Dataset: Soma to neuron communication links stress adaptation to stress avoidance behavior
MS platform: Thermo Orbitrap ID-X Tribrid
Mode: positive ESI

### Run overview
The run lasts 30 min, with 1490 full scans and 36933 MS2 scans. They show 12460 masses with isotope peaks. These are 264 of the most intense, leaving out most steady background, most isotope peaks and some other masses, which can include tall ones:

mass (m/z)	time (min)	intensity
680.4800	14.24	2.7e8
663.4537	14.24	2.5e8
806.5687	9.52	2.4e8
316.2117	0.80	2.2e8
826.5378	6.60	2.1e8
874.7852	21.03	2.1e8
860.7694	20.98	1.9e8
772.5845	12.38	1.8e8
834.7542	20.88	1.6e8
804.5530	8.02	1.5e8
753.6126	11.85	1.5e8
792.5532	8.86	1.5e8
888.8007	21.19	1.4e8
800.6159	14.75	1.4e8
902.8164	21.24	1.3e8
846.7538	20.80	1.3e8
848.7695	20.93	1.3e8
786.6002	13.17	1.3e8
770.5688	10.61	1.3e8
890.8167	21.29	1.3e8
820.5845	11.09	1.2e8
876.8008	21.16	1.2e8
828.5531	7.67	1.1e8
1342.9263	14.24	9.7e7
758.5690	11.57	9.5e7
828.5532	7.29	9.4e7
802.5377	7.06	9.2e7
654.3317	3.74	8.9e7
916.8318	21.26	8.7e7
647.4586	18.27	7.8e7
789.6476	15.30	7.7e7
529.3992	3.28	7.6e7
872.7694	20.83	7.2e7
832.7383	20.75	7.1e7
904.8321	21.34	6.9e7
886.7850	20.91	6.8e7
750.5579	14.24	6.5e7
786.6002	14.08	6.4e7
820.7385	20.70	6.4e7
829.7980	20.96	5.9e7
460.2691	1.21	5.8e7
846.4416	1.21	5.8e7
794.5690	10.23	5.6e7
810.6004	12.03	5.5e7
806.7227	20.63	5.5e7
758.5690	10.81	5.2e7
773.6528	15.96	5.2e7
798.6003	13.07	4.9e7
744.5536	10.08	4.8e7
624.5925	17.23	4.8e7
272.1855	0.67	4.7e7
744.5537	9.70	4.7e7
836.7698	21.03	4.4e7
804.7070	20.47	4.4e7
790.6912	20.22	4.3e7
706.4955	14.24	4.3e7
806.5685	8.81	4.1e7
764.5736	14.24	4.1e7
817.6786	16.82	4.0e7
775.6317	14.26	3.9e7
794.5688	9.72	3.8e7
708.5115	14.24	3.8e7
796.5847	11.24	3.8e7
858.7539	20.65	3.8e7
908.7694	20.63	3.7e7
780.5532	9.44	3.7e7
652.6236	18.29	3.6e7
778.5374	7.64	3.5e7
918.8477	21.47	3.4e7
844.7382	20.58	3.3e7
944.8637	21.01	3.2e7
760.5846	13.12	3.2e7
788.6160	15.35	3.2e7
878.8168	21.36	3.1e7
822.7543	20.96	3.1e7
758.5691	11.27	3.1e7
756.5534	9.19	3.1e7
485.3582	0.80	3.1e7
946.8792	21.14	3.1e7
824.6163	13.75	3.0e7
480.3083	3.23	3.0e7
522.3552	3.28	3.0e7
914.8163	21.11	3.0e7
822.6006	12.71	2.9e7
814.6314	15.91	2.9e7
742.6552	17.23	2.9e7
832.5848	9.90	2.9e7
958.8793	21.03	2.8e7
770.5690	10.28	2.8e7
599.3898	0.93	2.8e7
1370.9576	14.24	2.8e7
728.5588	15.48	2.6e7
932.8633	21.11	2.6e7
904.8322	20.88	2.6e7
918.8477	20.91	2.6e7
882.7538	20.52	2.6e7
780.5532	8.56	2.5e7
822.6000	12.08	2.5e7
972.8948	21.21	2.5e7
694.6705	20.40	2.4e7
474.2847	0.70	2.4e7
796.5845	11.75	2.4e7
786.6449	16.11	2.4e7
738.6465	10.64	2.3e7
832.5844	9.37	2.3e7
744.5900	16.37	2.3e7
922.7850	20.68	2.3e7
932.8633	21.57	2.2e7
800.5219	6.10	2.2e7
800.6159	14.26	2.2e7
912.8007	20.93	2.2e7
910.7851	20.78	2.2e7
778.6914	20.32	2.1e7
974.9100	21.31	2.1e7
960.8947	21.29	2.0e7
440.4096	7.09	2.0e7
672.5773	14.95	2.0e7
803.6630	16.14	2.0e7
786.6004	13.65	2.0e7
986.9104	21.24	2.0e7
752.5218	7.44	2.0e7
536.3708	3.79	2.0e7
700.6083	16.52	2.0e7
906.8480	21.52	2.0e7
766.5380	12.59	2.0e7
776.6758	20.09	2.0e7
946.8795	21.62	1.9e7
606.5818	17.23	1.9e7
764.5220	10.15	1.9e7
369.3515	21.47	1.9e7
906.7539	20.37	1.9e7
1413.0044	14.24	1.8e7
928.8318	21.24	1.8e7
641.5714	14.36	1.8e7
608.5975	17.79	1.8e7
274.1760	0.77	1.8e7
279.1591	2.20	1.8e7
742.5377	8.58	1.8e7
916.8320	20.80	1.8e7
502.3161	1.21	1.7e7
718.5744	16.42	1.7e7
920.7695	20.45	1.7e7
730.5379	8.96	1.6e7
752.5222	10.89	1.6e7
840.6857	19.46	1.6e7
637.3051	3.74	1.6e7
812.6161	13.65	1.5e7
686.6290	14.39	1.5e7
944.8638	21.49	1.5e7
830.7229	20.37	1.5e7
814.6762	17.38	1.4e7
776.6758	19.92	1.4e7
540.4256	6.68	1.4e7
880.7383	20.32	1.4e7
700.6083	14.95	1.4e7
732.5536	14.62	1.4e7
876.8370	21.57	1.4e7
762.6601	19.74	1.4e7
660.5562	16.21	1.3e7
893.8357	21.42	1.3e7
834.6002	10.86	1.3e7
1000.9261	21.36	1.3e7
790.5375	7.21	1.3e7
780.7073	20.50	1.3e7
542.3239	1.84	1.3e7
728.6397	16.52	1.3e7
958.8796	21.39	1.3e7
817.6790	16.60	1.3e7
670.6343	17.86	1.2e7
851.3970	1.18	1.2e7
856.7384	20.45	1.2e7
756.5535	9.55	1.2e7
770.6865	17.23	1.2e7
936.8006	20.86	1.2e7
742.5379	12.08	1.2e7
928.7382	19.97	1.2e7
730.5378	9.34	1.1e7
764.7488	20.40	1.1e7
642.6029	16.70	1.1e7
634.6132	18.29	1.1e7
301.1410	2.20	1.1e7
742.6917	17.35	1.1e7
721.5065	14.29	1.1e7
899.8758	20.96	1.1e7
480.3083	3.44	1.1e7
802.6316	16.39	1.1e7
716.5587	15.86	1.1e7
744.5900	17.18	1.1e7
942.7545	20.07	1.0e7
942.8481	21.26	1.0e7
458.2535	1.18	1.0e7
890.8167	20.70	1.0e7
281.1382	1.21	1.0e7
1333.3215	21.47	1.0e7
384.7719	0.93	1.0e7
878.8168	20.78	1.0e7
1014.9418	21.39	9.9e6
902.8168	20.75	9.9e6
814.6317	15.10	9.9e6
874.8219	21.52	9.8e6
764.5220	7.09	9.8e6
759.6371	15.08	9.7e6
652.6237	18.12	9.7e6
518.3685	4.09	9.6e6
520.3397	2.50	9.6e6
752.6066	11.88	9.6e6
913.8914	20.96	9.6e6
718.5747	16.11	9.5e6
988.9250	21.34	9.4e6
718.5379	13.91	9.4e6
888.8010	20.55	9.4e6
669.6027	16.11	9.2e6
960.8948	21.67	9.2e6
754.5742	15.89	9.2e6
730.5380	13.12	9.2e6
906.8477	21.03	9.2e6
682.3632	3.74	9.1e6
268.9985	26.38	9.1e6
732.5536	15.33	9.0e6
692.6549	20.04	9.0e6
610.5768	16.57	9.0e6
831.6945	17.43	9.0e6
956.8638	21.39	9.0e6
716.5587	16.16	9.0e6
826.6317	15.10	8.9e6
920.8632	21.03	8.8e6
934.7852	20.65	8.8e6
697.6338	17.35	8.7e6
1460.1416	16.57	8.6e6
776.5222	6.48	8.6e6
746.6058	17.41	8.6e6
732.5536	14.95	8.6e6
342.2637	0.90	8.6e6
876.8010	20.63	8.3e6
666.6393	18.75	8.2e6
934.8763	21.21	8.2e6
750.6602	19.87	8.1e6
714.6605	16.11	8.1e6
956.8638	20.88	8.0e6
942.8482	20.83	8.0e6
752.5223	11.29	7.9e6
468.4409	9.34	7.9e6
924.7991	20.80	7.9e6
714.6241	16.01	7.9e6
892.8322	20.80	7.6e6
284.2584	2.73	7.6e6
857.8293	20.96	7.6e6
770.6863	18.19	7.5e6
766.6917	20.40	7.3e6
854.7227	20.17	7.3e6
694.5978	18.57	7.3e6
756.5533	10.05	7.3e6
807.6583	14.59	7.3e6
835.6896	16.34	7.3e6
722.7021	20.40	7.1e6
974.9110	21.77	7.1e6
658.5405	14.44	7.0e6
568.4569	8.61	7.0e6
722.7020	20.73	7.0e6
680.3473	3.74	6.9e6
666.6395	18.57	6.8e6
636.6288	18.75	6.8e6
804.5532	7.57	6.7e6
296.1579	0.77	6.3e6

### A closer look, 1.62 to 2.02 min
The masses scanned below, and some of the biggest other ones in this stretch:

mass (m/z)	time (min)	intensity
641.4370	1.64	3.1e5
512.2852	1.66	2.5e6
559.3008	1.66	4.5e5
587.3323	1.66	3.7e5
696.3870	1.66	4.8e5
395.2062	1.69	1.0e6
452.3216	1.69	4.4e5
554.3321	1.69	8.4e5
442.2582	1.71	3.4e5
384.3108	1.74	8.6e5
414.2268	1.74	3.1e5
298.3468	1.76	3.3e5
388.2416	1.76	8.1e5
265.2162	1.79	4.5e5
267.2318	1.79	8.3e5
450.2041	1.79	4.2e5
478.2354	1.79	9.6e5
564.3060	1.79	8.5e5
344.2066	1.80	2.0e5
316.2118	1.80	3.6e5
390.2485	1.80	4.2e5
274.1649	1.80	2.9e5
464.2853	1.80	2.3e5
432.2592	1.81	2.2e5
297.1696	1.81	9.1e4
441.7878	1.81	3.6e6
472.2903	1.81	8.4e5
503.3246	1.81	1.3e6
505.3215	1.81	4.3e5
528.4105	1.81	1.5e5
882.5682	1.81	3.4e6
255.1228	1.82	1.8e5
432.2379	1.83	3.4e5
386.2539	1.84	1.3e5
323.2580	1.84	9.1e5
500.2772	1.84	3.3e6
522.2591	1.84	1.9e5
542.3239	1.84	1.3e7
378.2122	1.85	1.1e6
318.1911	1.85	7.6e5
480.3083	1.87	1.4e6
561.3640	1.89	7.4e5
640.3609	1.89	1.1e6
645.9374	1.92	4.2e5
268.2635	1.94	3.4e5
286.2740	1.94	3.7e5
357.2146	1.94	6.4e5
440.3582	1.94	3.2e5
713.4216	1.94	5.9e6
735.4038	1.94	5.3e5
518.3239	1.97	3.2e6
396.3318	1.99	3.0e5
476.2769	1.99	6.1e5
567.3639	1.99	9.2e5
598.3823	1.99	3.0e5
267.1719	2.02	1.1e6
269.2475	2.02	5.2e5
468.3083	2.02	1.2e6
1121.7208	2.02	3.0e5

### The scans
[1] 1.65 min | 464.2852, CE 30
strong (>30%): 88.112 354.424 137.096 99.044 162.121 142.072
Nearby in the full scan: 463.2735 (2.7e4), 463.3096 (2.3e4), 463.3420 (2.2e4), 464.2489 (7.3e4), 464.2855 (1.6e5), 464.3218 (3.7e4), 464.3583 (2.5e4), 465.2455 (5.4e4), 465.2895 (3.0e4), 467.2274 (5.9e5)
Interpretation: Tentative composition C22H42NO9+. Another ion of the same compound would help confirm this.
Peak formulas, by exact mass:
  137.096 C9H13O+
  99.044 C5H7O2+
  88.112 C5H14N+

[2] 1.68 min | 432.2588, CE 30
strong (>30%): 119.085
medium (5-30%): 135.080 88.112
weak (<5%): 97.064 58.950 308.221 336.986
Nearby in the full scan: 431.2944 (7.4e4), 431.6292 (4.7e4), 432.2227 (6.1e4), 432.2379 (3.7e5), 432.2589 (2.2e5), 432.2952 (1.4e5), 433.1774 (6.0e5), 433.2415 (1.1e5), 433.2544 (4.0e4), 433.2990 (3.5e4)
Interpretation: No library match. Formula candidates: C21H38NO8+ 0.89. Assuming C21H38NO8+: fragment formulas: 135.080 C9H11O+, 119.085 C9H11+. The spectrum may be mixed.

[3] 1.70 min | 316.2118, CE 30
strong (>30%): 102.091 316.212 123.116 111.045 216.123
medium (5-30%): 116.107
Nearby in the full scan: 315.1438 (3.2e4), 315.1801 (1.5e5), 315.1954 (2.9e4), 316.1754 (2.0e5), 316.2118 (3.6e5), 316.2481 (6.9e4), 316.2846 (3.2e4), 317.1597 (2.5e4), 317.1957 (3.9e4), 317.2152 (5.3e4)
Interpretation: The ion is C16H30NO5+.
Ranked candidates for C16H29NO5 [M+H]+:
  COC(=O)CCC(=O)OCCN1C(C)(C)CC(O)CC1(C)C 0.34
  none of these 0.66
Peak formulas, by exact mass:
  316.212 C16H30NO5+ precursor
  216.123 C10H18NO4+
  123.116 C9H15+
  116.107 C6H14NO+
  111.045 C6H7O2+
  102.091 C5H12NO+

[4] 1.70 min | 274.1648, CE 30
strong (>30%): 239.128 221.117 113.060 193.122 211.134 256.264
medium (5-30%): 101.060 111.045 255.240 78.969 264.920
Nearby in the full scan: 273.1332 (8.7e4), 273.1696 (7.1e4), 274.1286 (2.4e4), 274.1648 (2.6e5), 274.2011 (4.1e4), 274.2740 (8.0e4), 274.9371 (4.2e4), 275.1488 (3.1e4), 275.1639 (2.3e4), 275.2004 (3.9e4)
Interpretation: Likely formula C13H20O5 ([M+NH4]+, ion C13H24NO5+).
Peak formulas, by exact mass:
  239.128 C13H19O4+ loss of H2O + NH3
  221.117 C13H17O3+ loss of 2 H2O + NH3
  193.122 C12H17O2+
  113.060 C6H9O2+
  111.045 C6H7O2+
  101.060 C5H9O2+

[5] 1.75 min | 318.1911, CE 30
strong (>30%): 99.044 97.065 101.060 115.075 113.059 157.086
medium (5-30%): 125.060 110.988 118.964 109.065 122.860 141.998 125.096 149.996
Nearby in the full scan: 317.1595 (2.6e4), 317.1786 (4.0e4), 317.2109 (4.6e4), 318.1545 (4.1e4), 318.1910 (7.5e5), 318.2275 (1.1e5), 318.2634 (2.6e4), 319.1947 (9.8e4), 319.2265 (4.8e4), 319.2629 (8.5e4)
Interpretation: Tentative composition C15H28NO6+.
Peak formulas, by exact mass:
  157.086 C8H13O3+
  125.096 C8H13O+
  125.060 C7H9O2+
  115.075 C6H11O2+
  113.059 C6H9O2+
  109.065 C7H9O+
  101.060 C5H9O2+
  99.044 C5H7O2+
  97.065 C6H9O+

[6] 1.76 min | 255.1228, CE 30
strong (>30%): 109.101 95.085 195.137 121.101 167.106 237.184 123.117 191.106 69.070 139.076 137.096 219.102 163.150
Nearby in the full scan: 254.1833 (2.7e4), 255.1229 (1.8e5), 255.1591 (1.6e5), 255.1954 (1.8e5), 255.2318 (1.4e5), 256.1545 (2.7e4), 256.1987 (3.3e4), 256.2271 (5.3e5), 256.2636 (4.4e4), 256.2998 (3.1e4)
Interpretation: Tentative composition C13H19O5+. The spectrum may be mixed.
Peak formulas, by exact mass:
  219.102 C13H15O3+ loss of 2 H2O
  191.106 C12H15O2+ loss of CH2O2 + H2O
  167.106 C10H15O2+ loss of C3H4O3
  139.076 C8H11O2+
  137.096 C9H13O+
  123.117 C9H15+
  121.101 C9H13+
  109.101 C8H13+
  95.085 C7H11+
  69.070 C5H9+

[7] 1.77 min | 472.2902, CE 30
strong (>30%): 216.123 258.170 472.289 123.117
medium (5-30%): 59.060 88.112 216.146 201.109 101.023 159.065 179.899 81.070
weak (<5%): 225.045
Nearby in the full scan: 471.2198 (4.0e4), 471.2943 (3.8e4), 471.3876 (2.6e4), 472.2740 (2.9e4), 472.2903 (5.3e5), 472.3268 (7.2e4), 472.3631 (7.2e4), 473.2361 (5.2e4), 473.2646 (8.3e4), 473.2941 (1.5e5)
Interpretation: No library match. Formula candidates: C24H42NO8+ 0.85. Assuming C24H42NO8+: assigned ions: 258.170 C13H24NO4+, 216.123 C10H18NO4+, 159.065 C7H11O4+, 123.117 C9H15+, 101.023 C4H5O3+, 81.070 C6H9+.

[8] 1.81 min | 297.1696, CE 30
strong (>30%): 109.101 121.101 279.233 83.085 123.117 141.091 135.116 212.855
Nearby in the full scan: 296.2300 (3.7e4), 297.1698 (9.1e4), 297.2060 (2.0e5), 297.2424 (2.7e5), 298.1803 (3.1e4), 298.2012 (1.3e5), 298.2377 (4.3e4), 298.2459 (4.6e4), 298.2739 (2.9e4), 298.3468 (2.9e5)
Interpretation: Tentative composition C16H25O5+. Another ion of the same compound would help confirm this. The spectrum may be mixed.
Peak formulas, by exact mass:
  141.091 C8H13O2+
  135.116 C10H15+
  123.117 C9H15+
  121.101 C9H13+
  109.101 C8H13+
  83.085 C6H11+

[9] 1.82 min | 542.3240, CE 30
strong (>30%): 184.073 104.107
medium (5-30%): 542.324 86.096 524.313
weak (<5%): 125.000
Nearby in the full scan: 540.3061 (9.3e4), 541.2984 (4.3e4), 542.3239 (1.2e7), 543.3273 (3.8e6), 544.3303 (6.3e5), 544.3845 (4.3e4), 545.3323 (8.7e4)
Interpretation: Level 3: LPC 20:5 | C28H48NO7P | [M+H]+.
Peak formulas, by exact mass:
  542.324 C28H49NO7P+ precursor
  524.313 C28H47NO6P+ loss of H2O
  184.073 C5H15NO4P+
  104.107 C5H14NO+
  86.096 C5H12N+

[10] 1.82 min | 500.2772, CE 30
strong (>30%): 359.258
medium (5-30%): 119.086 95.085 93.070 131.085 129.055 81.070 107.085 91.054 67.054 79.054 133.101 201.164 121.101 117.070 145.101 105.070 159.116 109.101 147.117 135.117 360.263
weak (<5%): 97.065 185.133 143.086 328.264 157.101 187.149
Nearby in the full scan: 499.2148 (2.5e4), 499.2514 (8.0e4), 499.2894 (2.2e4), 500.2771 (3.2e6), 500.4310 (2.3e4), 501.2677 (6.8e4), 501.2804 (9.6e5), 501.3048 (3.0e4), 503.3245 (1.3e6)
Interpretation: Lipid: LPE 20:5 (C25H42NO7P, [M+H]+).
Peak formulas, by exact mass:
  359.258 C23H35O3+
  201.164 C15H21+
  185.133 C14H17+
  159.116 C12H15+
  157.101 C12H13+
  147.117 C11H15+
  145.101 C11H13+
  143.086 C11H11+
  135.117 C10H15+
  133.101 C10H13+
  131.085 C10H11+
  129.055 C6H9O3+
  121.101 C9H13+
  119.086 C9H11+
  117.070 C9H9+
  109.101 C8H13+
  107.085 C8H11+
  105.070 C8H9+
  97.065 C6H9O+
  95.085 C7H11+
  93.070 C7H9+
  91.054 C7H7+
  81.070 C6H9+
  79.054 C6H7+
  67.054 C5H7+

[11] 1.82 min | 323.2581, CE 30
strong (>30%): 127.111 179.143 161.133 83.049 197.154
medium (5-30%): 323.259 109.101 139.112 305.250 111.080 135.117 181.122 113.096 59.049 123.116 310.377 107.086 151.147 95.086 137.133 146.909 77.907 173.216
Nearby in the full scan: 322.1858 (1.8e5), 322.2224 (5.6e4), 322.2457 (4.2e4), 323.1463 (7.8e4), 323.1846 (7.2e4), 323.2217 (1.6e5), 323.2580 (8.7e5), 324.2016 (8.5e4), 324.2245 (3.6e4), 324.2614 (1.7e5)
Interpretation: The ion is C20H35O3+.
Peak formulas, by exact mass:
  323.259 C20H35O3+ precursor
  197.154 C12H21O2+
  181.122 C11H17O2+
  179.143 C12H19O+
  161.133 C12H17+
  151.147 C11H19+
  139.112 C9H15O+
  137.133 C10H17+
  135.117 C10H15+
  127.111 C8H15O+
  123.116 C9H15+
  113.096 C7H13O+
  111.080 C7H11O+
  109.101 C8H13+
  107.086 C8H11+
  95.086 C7H11+
  83.049 C5H7O+
  59.049 C3H7O+

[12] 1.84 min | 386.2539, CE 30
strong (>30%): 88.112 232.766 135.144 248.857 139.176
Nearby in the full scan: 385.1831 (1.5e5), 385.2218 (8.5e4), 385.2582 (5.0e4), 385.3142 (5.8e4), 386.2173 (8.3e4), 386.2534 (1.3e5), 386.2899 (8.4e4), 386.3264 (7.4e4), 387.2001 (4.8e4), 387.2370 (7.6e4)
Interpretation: Tentative composition C20H36NO6+. This scan alone may not settle the call. Much of the strong signal is not assigned to this ion. The spectrum may be mixed.

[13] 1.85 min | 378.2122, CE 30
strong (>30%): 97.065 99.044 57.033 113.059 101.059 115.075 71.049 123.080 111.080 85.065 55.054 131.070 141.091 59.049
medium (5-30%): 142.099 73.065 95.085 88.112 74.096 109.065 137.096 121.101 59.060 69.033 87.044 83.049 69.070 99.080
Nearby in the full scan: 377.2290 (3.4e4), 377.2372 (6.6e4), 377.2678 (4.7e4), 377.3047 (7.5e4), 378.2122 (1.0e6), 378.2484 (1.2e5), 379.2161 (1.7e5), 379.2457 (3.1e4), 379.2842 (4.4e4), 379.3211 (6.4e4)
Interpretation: The ion is C17H32NO8+.
Peak formulas, by exact mass:
  141.091 C8H13O2+
  137.096 C9H13O+
  131.070 C6H11O3+
  123.080 C8H11O+
  121.101 C9H13+
  115.075 C6H11O2+
  113.059 C6H9O2+
  111.080 C7H11O+
  109.065 C7H9O+
  101.059 C5H9O2+
  99.080 C6H11O+
  99.044 C5H7O2+
  97.065 C6H9O+
  95.085 C7H11+
  87.044 C4H7O2+
  85.065 C5H9O+
  83.049 C5H7O+
  73.065 C4H9O+
  71.049 C4H7O+
  69.070 C5H9+
  69.033 C4H5O+
  59.049 C3H7O+
  57.033 C3H5O+
  55.054 C4H7+

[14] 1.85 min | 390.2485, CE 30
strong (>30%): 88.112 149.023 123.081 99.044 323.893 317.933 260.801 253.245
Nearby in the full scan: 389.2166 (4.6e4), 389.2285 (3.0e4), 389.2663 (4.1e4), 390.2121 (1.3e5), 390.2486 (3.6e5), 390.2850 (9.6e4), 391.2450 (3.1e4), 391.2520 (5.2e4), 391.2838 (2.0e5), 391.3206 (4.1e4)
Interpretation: Tentative composition C19H36NO7+. This scan alone may not settle the call.
Peak formulas, by exact mass:
  149.023 C8H5O3+
  123.081 C8H11O+
  99.044 C5H7O2+
  88.112 C5H14N+

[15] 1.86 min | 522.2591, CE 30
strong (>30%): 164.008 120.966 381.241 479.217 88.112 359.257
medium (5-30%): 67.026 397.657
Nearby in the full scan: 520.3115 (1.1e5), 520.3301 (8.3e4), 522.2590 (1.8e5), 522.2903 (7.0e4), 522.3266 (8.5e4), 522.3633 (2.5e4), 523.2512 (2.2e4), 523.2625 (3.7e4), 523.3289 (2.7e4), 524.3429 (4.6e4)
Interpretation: Elutes with scan 10, and together they fit one molecule, C25H42NO7P, as [M+H]+ there and [M+Na]+ here. A weak lead: LPE 20:5, C25H42NO7P, [M+Na]+.
Peak formulas, by exact mass:
  479.217 C23H37NaO7P+ loss of C2H5N
  359.257 C23H35O3+
  164.008 C2H8NNaO4P+
  88.112 C5H14N+

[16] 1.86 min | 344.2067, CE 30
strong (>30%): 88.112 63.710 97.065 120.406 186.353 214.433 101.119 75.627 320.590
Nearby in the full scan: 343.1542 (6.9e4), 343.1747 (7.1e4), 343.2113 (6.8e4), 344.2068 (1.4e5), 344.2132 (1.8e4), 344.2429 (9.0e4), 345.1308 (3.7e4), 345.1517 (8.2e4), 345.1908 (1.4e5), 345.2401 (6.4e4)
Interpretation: Tentative composition C17H30NO6+. Another ion of the same compound would help confirm this. Much of the strong signal is not assigned to this ion. The spectrum may be mixed.

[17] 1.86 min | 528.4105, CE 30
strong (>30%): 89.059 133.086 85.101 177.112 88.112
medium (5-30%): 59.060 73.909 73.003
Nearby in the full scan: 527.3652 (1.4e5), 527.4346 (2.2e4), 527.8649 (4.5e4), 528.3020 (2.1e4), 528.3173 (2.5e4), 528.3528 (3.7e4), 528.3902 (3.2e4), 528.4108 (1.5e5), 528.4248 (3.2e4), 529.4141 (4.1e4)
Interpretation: The ion is C26H58NO9+. Likely class: Organooxygen compounds.
Peak formulas, by exact mass:
  177.112 C8H17O4+
  133.086 C6H13O3+
  89.059 C4H9O2+
  85.101 C6H13+

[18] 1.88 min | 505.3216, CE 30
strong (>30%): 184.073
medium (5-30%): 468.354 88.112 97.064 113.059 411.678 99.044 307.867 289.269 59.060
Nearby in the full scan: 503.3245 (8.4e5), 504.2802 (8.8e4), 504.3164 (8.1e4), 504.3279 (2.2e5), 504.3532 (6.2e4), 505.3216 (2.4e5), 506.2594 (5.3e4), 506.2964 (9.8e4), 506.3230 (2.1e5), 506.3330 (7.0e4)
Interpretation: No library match. No formula scored well. By mass alone: 113.059 C6H9O2+, 88.112 C5H14N+, 59.060 C2H7N2+.

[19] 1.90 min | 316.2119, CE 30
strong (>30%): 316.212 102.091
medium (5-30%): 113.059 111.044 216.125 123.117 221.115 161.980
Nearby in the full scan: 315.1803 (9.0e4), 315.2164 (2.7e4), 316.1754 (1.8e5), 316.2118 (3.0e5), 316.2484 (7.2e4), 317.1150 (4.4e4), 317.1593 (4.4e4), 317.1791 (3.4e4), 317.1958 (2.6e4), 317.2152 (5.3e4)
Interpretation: Tentative composition C16H30NO5+.
Ranked candidates for C16H29NO5 [M+H]+:
  COC(=O)CCC(=O)OCCN1C(C)(C)CC(O)CC1(C)C 0.42
  none of these 0.58
Peak formulas, by exact mass:
  316.212 C16H30NO5+ precursor
  123.117 C9H15+
  113.059 C6H9O2+
  111.044 C6H7O2+
  102.091 C5H12NO+

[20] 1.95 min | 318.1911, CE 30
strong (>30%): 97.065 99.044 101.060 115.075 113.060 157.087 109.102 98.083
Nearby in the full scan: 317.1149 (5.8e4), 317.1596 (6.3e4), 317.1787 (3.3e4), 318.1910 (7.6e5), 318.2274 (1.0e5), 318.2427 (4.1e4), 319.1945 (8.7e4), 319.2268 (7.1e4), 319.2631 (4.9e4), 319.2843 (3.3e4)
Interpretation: Likely formula C15H24O6 ([M+NH4]+, ion C15H28NO6+).
Peak formulas, by exact mass:
  115.075 C6H11O2+
  113.060 C6H9O2+
  109.102 C8H13+
  101.060 C5H9O2+
  99.044 C5H7O2+
  97.065 C6H9O+

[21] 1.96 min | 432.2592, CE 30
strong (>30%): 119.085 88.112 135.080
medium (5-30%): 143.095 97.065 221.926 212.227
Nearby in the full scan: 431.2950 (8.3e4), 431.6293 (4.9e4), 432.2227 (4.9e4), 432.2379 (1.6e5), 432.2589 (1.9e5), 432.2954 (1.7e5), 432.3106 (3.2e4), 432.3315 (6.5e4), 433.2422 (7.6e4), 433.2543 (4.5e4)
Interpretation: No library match. No formula scored well. By mass alone: 135.080 C9H11O+, 119.085 C9H11+, 97.065 C6H9O+, 88.112 C5H14N+. The spectrum may be mixed.

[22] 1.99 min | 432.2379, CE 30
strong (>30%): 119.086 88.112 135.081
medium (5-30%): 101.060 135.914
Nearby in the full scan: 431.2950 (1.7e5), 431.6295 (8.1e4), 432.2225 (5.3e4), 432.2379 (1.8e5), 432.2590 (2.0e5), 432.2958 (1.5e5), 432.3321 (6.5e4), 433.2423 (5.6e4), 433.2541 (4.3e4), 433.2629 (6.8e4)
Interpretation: Tentative composition C24H34NO6+. The spectrum may be mixed.
Peak formulas, by exact mass:
  135.081 C9H11O+
  119.086 C9H11+
  101.060 C5H9O2+
  88.112 C5H14N+

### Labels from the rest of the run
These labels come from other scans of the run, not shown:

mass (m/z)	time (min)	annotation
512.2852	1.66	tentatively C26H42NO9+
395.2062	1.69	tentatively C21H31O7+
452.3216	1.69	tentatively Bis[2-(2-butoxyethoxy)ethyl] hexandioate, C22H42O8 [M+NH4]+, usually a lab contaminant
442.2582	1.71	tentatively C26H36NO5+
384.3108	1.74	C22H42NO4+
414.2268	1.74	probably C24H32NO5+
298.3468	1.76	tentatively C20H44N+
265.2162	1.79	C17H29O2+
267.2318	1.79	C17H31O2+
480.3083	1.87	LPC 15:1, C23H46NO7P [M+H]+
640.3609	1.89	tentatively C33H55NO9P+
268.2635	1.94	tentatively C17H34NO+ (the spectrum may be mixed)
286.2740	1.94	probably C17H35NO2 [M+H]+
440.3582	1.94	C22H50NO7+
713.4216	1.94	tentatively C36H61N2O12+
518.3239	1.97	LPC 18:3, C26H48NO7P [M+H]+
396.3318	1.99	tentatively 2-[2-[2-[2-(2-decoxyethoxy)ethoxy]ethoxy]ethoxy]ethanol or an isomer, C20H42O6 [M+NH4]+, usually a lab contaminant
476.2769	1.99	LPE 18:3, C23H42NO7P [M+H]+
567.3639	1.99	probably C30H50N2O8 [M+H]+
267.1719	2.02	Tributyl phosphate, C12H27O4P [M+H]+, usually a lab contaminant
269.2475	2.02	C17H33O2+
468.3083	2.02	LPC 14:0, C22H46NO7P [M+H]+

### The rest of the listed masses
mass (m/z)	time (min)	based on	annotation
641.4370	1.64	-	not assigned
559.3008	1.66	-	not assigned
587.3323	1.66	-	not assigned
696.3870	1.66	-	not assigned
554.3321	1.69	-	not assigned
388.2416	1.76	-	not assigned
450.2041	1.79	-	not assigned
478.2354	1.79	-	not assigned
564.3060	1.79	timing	probably [M+Na]+ of the molecule that gives 542.3239 (LPC 20:5)
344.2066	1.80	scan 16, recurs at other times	tentatively C17H30NO6+ (the spectrum may be mixed) (perhaps background, or a peak's tail)
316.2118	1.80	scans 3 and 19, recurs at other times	C16H30NO5+ (perhaps background, or a peak's tail)
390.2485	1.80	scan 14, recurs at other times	tentatively C19H36NO7+ (perhaps background, or a peak's tail)
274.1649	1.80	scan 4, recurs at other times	probably C13H20O5 [M+NH4]+ (perhaps background, or a peak's tail)
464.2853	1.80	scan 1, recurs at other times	tentatively C22H42NO9+ (perhaps background, or a peak's tail)
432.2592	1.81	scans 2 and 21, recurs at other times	not assigned (perhaps background, or a peak's tail)
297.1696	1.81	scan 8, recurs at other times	tentatively C16H25O5+ (the spectrum may be mixed) (perhaps background, or a peak's tail)
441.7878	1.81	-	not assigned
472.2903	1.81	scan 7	not assigned
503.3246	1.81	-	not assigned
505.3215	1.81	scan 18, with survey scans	probably an isotope peak of 503.3246
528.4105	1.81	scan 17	C26H58NO9+
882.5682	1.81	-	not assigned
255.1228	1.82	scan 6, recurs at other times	tentatively C13H19O5+ (the spectrum may be mixed) (perhaps background, or a peak's tail)
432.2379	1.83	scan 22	tentatively C24H34NO6+ (the spectrum may be mixed)
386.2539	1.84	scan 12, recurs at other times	tentatively C20H36NO6+ (the spectrum may be mixed) (perhaps background, or a peak's tail)
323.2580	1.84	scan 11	C20H35O3+
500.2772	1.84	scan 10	LPE 20:5, C25H42NO7P [M+H]+
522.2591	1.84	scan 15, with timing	probably [M+Na]+ of the molecule that gives 500.2772 (LPE 20:5)
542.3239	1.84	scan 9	LPC 20:5, C28H48NO7P [M+H]+
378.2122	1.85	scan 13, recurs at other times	C17H32NO8+ (perhaps background, or a peak's tail)
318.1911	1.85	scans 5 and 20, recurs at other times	probably C15H24O6 [M+NH4]+ (perhaps background, or a peak's tail)
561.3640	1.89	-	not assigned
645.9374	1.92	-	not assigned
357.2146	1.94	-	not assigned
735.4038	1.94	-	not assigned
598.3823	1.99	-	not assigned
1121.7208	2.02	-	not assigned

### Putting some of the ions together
- At 1.84 min, 2 masses probably come from one molecule, LPC 20:5 (C28H48NO7P): 542.3239 [M+H]+ and 564.3060 [M+Na]+.
- At 1.84 min, 2 masses probably come from one molecule, LPE 20:5 (C25H42NO7P): 500.2772 [M+H]+ and 522.2591 [M+Na]+.